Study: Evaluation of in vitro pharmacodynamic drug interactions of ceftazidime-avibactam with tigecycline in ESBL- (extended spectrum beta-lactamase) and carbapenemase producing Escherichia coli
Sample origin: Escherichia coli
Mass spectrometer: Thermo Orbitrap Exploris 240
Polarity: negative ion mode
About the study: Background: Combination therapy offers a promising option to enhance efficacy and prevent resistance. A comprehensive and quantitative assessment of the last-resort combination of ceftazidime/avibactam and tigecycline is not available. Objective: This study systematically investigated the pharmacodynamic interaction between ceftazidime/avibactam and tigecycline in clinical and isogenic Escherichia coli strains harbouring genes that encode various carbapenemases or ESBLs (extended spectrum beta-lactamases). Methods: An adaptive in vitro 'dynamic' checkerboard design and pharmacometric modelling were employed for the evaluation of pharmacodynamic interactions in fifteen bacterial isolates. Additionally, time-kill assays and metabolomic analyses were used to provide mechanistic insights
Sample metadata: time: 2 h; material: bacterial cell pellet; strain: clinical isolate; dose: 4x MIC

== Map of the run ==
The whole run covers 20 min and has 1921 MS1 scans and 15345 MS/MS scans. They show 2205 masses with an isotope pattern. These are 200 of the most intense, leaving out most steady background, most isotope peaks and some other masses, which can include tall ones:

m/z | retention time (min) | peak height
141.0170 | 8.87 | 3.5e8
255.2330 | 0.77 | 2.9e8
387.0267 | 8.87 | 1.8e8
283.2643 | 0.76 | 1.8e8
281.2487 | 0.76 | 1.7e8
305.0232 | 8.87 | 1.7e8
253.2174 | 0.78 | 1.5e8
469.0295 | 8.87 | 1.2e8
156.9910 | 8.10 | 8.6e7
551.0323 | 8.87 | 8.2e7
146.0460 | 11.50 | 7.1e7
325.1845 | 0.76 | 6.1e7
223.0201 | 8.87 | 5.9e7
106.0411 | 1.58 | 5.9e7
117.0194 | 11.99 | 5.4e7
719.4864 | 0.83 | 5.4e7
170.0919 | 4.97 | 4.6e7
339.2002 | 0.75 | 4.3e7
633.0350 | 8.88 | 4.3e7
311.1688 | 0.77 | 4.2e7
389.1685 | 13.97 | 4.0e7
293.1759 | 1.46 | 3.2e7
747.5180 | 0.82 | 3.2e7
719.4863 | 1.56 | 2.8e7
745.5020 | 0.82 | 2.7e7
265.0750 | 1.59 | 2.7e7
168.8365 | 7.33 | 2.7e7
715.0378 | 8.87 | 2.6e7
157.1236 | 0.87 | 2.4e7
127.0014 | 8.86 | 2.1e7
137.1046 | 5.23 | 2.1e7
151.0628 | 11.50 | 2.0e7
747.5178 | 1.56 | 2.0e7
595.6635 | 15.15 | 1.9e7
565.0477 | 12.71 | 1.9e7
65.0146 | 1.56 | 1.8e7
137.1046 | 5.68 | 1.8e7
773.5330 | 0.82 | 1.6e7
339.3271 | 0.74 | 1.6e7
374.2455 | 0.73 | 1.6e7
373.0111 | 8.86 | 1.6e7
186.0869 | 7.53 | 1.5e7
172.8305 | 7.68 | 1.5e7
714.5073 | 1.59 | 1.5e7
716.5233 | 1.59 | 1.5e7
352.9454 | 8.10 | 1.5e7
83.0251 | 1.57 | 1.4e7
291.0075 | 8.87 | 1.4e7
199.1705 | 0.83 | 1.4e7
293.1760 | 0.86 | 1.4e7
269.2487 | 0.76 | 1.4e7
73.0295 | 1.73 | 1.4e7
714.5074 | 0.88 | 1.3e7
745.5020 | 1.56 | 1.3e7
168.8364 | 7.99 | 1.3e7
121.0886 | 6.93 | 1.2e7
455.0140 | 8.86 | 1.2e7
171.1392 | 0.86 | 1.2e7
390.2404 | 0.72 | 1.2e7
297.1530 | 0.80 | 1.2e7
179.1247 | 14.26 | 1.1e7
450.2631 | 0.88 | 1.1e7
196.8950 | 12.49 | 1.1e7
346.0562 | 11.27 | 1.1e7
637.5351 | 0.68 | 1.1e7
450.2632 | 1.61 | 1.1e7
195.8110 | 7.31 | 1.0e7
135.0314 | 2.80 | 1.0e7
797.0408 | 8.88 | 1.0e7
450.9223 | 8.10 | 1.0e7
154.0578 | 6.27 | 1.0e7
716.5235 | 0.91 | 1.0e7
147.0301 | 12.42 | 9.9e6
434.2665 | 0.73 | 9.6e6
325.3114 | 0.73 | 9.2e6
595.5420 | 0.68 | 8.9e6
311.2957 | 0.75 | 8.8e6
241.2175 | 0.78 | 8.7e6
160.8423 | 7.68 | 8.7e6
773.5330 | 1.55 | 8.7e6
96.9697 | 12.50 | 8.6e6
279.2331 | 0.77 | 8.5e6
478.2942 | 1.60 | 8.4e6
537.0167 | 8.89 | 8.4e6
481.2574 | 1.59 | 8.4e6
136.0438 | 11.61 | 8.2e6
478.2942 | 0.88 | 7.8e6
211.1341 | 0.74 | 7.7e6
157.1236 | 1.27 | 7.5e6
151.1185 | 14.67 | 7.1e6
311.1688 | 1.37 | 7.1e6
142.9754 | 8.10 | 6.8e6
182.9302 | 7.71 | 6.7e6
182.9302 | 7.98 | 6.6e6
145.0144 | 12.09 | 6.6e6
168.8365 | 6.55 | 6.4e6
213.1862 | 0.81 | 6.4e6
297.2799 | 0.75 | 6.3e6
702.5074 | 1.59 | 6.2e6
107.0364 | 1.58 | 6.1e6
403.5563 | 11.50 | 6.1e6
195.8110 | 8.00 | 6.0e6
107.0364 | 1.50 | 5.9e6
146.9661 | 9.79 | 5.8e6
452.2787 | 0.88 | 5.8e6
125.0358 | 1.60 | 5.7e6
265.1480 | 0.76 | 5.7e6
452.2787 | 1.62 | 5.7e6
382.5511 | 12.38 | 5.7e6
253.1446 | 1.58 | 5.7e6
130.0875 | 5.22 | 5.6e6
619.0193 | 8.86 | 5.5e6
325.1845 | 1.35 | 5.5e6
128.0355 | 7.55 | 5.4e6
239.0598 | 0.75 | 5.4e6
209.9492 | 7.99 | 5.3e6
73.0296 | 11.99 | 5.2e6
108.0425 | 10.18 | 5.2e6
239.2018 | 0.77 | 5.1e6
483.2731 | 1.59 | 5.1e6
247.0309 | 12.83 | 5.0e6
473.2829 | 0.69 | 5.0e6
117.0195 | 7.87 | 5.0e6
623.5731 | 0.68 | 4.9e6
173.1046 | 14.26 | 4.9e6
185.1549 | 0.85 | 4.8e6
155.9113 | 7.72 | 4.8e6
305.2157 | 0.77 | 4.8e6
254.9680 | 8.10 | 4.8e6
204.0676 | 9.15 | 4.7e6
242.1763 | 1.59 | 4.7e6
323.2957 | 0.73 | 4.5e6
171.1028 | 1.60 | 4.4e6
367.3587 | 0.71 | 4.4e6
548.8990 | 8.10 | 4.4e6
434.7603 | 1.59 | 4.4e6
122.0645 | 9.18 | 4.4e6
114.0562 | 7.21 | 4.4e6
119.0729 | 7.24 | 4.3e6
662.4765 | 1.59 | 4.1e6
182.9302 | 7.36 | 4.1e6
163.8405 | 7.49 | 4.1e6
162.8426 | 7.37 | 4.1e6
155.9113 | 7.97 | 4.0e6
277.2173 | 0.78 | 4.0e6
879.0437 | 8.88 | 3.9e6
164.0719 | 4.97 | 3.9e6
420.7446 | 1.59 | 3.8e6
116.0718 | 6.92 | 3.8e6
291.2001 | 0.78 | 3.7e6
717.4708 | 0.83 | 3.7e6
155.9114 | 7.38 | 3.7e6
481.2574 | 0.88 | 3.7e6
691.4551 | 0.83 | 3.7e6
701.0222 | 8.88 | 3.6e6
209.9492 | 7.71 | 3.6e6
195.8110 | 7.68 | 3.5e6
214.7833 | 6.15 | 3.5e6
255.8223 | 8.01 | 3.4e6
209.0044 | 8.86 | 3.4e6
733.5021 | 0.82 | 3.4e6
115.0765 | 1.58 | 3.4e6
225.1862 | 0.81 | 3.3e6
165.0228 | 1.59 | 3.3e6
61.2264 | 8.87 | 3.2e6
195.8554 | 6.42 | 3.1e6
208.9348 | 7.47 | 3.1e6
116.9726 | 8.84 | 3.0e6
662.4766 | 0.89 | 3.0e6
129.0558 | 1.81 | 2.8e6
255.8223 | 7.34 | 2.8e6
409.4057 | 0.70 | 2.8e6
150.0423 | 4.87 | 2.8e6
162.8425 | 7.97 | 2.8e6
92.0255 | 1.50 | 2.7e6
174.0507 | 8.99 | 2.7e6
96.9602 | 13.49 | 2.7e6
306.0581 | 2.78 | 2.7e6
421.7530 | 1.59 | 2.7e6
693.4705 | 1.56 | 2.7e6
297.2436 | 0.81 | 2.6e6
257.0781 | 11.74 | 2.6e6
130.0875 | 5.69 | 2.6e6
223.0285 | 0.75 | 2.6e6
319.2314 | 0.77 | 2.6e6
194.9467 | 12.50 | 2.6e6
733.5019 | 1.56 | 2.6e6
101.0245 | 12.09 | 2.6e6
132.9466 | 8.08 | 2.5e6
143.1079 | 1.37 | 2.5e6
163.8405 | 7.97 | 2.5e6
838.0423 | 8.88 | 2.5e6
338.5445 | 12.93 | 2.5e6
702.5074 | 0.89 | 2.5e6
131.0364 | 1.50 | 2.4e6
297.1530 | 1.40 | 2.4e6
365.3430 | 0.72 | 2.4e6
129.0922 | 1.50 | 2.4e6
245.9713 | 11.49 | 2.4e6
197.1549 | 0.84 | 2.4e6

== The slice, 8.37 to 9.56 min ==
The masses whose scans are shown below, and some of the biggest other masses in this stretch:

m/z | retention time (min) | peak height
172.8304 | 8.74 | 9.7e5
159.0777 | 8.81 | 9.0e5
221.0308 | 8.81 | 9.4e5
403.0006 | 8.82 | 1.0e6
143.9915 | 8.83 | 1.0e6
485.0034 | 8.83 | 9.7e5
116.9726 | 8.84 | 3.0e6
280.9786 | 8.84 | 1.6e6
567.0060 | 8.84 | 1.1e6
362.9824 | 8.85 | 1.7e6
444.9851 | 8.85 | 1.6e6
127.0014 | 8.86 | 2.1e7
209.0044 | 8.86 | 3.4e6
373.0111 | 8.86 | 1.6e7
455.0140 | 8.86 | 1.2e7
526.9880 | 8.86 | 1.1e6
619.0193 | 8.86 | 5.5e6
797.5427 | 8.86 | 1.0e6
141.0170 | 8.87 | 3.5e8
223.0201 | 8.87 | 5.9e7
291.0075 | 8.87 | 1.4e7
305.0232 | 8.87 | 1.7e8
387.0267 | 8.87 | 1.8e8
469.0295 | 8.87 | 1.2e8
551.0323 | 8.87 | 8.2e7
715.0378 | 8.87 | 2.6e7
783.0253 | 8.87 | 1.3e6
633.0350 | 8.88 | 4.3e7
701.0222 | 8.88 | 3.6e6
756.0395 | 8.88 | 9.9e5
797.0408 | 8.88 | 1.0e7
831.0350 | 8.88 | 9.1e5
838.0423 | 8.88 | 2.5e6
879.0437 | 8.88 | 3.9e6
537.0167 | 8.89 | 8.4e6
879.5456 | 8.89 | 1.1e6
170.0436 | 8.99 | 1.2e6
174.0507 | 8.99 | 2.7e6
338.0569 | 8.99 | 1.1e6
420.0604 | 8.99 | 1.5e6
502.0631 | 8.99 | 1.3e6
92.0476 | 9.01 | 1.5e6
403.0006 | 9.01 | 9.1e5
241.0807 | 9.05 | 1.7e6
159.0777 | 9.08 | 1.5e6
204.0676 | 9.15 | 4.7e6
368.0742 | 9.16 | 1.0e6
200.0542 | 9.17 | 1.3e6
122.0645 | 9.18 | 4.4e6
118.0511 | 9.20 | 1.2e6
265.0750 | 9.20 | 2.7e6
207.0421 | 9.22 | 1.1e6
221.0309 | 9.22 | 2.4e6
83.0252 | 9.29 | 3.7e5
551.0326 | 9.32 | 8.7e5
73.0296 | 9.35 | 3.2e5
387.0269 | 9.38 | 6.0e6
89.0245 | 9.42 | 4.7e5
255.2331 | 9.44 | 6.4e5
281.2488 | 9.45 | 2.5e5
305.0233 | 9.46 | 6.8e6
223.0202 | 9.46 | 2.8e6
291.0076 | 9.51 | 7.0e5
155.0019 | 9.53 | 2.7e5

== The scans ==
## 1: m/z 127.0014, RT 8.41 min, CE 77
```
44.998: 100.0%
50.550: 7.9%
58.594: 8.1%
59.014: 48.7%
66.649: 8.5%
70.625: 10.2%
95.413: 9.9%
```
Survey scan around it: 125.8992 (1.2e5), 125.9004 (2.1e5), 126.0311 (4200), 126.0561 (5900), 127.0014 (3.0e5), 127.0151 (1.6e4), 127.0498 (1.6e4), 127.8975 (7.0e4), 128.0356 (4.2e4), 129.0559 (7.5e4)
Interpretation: Reads as salt cluster ion (C3H4O4Na-). Confidence 0.97.

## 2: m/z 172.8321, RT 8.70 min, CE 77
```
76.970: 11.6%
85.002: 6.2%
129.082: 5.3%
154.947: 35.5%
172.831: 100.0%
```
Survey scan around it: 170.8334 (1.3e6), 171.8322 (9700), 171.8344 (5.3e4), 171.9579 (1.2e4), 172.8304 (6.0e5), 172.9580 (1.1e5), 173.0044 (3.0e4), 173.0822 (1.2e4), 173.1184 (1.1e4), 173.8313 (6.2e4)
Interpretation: Reads as inorganic or metal-containing ion. Confidence 0.65.

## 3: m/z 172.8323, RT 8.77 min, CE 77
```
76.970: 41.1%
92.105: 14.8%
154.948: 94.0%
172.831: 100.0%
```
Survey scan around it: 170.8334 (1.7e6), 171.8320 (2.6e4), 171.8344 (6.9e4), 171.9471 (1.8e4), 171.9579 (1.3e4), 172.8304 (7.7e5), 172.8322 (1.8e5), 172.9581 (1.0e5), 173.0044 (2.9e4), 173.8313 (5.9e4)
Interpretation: Reads as inorganic or metal-containing ion. A better scan would help confirm this. Confidence 0.78.

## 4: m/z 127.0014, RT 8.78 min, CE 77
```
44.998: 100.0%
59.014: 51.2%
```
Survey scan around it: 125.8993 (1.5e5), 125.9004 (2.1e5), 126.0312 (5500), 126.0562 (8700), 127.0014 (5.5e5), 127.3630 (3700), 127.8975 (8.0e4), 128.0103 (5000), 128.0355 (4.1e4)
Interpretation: Reads as salt cluster ion (C3H4O4Na-). A better scan would help confirm this. Confidence 0.95.

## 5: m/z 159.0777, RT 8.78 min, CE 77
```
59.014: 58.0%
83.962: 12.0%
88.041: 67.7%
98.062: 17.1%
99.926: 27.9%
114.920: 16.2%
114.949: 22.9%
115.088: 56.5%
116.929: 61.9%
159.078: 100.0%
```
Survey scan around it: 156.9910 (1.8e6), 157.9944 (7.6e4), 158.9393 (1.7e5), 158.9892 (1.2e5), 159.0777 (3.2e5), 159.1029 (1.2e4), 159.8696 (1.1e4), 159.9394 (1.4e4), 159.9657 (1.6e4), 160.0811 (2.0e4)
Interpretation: [M-H]- of C6H12N2O3; probably alanyl-L-alanine, CC(N)C(=O)NC(C)C(=O)O or a near isomer. Confidence 0.82. Class: Carboxylic acids and derivatives. The spectrum may be mixed.
Fragment ions: 159.078 C6H11N2O3- (precursor); 115.088 C5H11N2O-; 98.062 C5H8NO-; 88.041 C3H6NO2-; 59.014 C2H3O2-

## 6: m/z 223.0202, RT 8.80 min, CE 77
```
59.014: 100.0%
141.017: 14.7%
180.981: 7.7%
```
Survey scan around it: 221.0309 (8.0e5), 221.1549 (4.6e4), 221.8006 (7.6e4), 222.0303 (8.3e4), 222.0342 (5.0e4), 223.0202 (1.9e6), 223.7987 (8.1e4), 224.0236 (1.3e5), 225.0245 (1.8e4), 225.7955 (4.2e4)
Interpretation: Reads as salt cluster ion (C6H9O6Na2-). Confidence 0.97.

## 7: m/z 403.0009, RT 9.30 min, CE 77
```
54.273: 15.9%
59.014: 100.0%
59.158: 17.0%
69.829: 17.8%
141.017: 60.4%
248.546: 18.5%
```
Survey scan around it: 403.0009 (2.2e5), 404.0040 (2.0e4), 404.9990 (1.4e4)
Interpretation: Reads as salt cluster ion (C8H15O12PNa3-). Confidence 0.97.

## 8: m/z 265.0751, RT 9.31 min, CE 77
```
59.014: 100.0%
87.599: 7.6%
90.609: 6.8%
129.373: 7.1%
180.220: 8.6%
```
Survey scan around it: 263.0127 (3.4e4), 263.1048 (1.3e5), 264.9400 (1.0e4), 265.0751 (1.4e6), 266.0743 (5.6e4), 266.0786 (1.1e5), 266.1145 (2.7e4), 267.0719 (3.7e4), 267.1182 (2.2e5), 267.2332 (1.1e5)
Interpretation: Likely formula C10H18O6S ([M-H]-, ion C10H17O6S-). A better scan would help confirm this. Confidence 0.71.
Fragment ions: 59.014 C2H3O2-

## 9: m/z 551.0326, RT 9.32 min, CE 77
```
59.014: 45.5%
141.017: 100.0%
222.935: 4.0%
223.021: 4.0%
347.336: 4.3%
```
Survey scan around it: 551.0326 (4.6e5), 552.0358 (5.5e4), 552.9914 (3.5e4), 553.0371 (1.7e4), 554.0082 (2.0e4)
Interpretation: Reads as salt cluster ion (C14H21O14Na6-). Confidence 0.94.

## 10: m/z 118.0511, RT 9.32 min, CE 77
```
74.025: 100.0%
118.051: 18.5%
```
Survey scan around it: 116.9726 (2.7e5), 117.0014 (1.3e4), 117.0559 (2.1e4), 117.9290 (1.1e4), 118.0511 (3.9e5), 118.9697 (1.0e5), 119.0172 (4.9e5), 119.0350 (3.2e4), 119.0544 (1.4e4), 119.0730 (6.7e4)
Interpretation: Likely formula C4H9NO3 ([M-H]-, ion C4H8NO3-). A better scan would help confirm this. Confidence 0.91.
Candidates for C4H9NO3 [M-H]-, with the chance of each: threonine, CC(O)C(N)C(=O)O: 32%; O-methylserine, COCC(N)C(=O)O: 5%; other: 63%
Fragment ions: 118.051 C4H8NO3- (precursor); 74.025 C2H4NO2-

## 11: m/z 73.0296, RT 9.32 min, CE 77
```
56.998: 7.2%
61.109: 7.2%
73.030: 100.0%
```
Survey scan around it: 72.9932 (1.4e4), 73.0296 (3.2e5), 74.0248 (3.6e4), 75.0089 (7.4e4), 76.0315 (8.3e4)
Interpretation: The ion is C3H5O2-. A better scan would help confirm this.

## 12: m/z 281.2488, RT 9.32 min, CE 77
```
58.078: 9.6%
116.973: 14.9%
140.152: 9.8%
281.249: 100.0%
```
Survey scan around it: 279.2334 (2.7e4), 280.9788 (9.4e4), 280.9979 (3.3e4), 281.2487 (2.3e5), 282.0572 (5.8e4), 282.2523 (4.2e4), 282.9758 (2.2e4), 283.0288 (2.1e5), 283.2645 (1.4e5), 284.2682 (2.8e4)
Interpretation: The ion is C18H33O2-.

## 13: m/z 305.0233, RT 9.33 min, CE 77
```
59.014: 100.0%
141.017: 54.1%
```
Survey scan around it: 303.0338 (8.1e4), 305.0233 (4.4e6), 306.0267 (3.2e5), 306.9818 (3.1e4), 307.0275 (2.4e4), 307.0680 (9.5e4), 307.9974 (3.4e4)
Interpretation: Reads as salt cluster ion (C8H12O8Na3-). A better scan would help confirm this. Confidence 0.95.

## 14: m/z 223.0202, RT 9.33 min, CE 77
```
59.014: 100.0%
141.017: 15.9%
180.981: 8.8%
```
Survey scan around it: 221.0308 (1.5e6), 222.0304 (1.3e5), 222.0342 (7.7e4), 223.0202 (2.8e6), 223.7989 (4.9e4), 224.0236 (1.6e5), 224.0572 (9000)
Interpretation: Reads as salt cluster ion (C6H9O6Na2-). Confidence 0.97.

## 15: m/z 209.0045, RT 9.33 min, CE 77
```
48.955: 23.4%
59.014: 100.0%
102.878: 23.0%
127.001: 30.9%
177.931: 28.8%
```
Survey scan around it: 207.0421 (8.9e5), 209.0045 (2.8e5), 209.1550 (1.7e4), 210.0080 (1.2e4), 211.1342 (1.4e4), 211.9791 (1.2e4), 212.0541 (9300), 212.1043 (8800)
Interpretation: Reads as salt cluster ion (C5H7O6Na2-). A better scan would help confirm this. Confidence 0.94.

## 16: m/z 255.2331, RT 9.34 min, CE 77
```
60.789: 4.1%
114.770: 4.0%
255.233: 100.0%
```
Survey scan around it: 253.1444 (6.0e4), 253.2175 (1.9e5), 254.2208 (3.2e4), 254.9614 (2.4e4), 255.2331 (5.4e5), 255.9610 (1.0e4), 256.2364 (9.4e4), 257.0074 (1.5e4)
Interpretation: Best ion formula, uncertain: C16H31O2-. A better scan would help confirm this.

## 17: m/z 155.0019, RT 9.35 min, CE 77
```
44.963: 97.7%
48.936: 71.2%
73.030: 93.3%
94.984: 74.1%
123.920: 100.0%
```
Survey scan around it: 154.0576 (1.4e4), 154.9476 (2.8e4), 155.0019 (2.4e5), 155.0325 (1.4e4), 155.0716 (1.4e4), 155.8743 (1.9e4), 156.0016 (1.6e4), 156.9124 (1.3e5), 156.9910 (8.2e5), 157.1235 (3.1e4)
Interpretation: Best ion formula, uncertain: C3H7O5S-. Much of the strong signal is not assigned to this ion.

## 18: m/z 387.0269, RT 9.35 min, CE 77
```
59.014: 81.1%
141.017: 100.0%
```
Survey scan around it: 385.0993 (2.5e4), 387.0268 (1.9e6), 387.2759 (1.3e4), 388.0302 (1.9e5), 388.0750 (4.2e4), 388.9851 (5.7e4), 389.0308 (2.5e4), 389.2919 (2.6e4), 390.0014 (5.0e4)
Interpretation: Reads as salt cluster ion (C10H15O10Na4-). Confidence 0.85.

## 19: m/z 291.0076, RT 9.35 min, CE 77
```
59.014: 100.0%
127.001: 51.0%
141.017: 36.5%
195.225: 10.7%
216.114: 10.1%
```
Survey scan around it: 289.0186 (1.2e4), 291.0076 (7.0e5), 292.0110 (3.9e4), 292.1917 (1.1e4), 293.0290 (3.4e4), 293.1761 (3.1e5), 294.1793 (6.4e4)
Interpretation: The ion is C7H14Cl2N2O4P-. A better scan would help confirm this. Much of the strong signal is not assigned to this ion.

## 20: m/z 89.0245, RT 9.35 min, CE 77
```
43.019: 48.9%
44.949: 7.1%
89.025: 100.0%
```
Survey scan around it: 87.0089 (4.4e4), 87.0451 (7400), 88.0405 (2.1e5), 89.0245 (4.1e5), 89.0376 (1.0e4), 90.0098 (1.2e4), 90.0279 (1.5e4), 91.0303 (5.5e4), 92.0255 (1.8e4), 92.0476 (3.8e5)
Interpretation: The ion is C3H5O3-. Confidence 1.00.
Fragment ions: 89.025 C3H5O3- (precursor); 43.019 C2H3O-

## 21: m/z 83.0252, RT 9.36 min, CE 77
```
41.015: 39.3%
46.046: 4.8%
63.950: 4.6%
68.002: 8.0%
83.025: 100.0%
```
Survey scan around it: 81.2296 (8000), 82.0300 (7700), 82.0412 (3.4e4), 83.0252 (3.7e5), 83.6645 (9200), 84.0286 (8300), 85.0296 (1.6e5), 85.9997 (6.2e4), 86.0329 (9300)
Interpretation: Likely formula C3H4N2O ([M-H]-, ion C3H3N2O-). Confidence 0.75.
Fragment ions: 83.025 C3H3N2O- (precursor); 68.002 C2N2O-•

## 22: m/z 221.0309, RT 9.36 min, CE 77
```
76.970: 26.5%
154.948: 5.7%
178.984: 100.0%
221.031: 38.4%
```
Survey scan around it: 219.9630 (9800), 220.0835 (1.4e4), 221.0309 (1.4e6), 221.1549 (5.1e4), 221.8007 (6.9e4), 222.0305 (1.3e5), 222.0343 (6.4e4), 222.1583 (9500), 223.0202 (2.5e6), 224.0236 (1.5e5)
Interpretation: Reads as inorganic or metal-containing ion. Confidence 0.80.

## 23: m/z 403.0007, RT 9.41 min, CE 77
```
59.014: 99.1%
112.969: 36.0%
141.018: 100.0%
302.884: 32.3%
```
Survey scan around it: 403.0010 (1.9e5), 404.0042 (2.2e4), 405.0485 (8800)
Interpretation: Reads as salt cluster ion (C10H15O10Na3K-). A better scan would help confirm this. Confidence 0.94.

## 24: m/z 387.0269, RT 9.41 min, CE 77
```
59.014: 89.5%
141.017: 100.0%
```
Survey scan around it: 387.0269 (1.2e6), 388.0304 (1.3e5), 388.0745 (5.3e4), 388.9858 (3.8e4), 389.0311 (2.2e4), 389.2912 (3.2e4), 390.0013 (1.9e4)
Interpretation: Reads as salt cluster ion (C10H15O10Na4-). A better scan would help confirm this. Confidence 0.83.

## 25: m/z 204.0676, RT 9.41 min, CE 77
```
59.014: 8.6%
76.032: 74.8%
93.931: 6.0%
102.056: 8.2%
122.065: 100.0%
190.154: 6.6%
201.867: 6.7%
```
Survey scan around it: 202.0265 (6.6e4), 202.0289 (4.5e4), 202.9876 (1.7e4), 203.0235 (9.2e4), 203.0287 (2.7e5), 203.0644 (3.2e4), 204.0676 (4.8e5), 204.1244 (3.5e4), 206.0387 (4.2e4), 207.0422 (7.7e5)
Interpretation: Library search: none. No confident formula.

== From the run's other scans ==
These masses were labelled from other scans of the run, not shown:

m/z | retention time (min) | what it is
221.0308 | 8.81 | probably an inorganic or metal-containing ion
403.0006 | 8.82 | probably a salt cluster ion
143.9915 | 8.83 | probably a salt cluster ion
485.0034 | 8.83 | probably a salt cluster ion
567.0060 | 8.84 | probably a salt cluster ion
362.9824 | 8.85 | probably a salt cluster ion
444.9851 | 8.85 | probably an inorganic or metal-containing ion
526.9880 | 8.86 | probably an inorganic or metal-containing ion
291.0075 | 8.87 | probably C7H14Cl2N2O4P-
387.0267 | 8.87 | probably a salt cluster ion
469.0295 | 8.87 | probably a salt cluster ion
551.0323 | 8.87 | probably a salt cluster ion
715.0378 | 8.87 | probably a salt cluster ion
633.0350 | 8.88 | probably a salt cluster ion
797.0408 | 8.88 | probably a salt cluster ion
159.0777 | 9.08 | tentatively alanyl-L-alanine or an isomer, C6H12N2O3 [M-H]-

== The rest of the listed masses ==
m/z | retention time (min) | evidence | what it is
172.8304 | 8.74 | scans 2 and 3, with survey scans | probably an isotope peak of 170.8334
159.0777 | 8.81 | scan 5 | likely alanyl-L-alanine or an isomer, C6H12N2O3 [M-H]- (the spectrum may be mixed)
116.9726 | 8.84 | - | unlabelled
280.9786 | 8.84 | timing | probably [M+Cl]- of the molecule that gives 291.0075 (C6H13Cl2N2O2P)
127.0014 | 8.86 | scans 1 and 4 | probably a salt cluster ion
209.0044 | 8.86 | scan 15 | probably a salt cluster ion
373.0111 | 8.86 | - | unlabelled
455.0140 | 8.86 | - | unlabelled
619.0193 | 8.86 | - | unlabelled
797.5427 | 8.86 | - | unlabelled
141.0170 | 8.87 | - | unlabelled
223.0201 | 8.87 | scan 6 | probably a salt cluster ion
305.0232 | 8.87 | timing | probably [M+CH3COO]- of the molecule that gives 291.0075 (C6H13Cl2N2O2P)
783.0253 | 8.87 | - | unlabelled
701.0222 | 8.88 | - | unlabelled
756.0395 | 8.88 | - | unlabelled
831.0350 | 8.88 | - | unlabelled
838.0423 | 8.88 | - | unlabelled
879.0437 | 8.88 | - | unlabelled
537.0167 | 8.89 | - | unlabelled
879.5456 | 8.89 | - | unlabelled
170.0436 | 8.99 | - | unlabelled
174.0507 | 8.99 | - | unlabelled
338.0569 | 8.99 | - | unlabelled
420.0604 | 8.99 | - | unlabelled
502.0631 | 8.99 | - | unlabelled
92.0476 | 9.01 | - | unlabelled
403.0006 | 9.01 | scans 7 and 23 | probably a salt cluster ion
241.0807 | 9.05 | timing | probably [M-H+CH3COONa]- of the molecule that gives 159.0777 (tentatively alanyl-L-alanine or an isomer)
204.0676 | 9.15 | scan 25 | unlabelled
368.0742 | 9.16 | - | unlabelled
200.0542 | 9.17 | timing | probably [M-H+CH3COONa]- of the molecule that gives 118.0511 (C4H9NO3)
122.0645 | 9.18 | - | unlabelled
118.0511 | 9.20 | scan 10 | probably C4H9NO3 [M-H]-
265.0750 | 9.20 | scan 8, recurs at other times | probably C10H18O6S [M-H]- (perhaps background, or a peak's tail)
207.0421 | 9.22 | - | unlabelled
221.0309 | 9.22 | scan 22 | probably an inorganic or metal-containing ion
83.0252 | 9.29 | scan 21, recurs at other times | probably C3H4N2O [M-H]- (perhaps background, or a peak's tail)
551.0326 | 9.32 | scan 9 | probably a salt cluster ion
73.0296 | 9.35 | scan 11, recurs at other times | probably C3H5O2- (perhaps background, or a peak's tail)
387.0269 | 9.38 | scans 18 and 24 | probably a salt cluster ion
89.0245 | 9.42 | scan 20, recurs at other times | C3H5O3- (perhaps background, or a peak's tail)
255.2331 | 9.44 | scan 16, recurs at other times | tentatively C16H31O2- (perhaps background, or a peak's tail)
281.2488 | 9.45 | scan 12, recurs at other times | probably C18H33O2- (perhaps background, or a peak's tail)
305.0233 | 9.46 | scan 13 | probably a salt cluster ion
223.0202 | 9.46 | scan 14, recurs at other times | probably a salt cluster ion (perhaps background, or a peak's tail)
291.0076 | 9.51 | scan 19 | probably C7H14Cl2N2O4P- (the spectrum may be mixed)
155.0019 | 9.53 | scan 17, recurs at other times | tentatively C3H7O5S- (the spectrum may be mixed) (perhaps background, or a peak's tail)

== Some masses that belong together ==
- At 8.87 min, 3 masses probably come from one molecule, C6H13Cl2N2O2P: 291.0075 [M+HCOO]-, 305.0232 [M+CH3COO]- and 280.9786 [M+Cl]-.
- At 9.08 min, 2 masses probably come from one molecule, tentatively alanyl-L-alanine or an isomer (C6H12N2O3): 159.0777 [M-H]- and 241.0807 [M-H+CH3COONa]-.
- At 9.20 min, 2 masses probably come from one molecule, C4H9NO3: 118.0511 [M-H]- and 200.0542 [M-H+CH3COONa]-.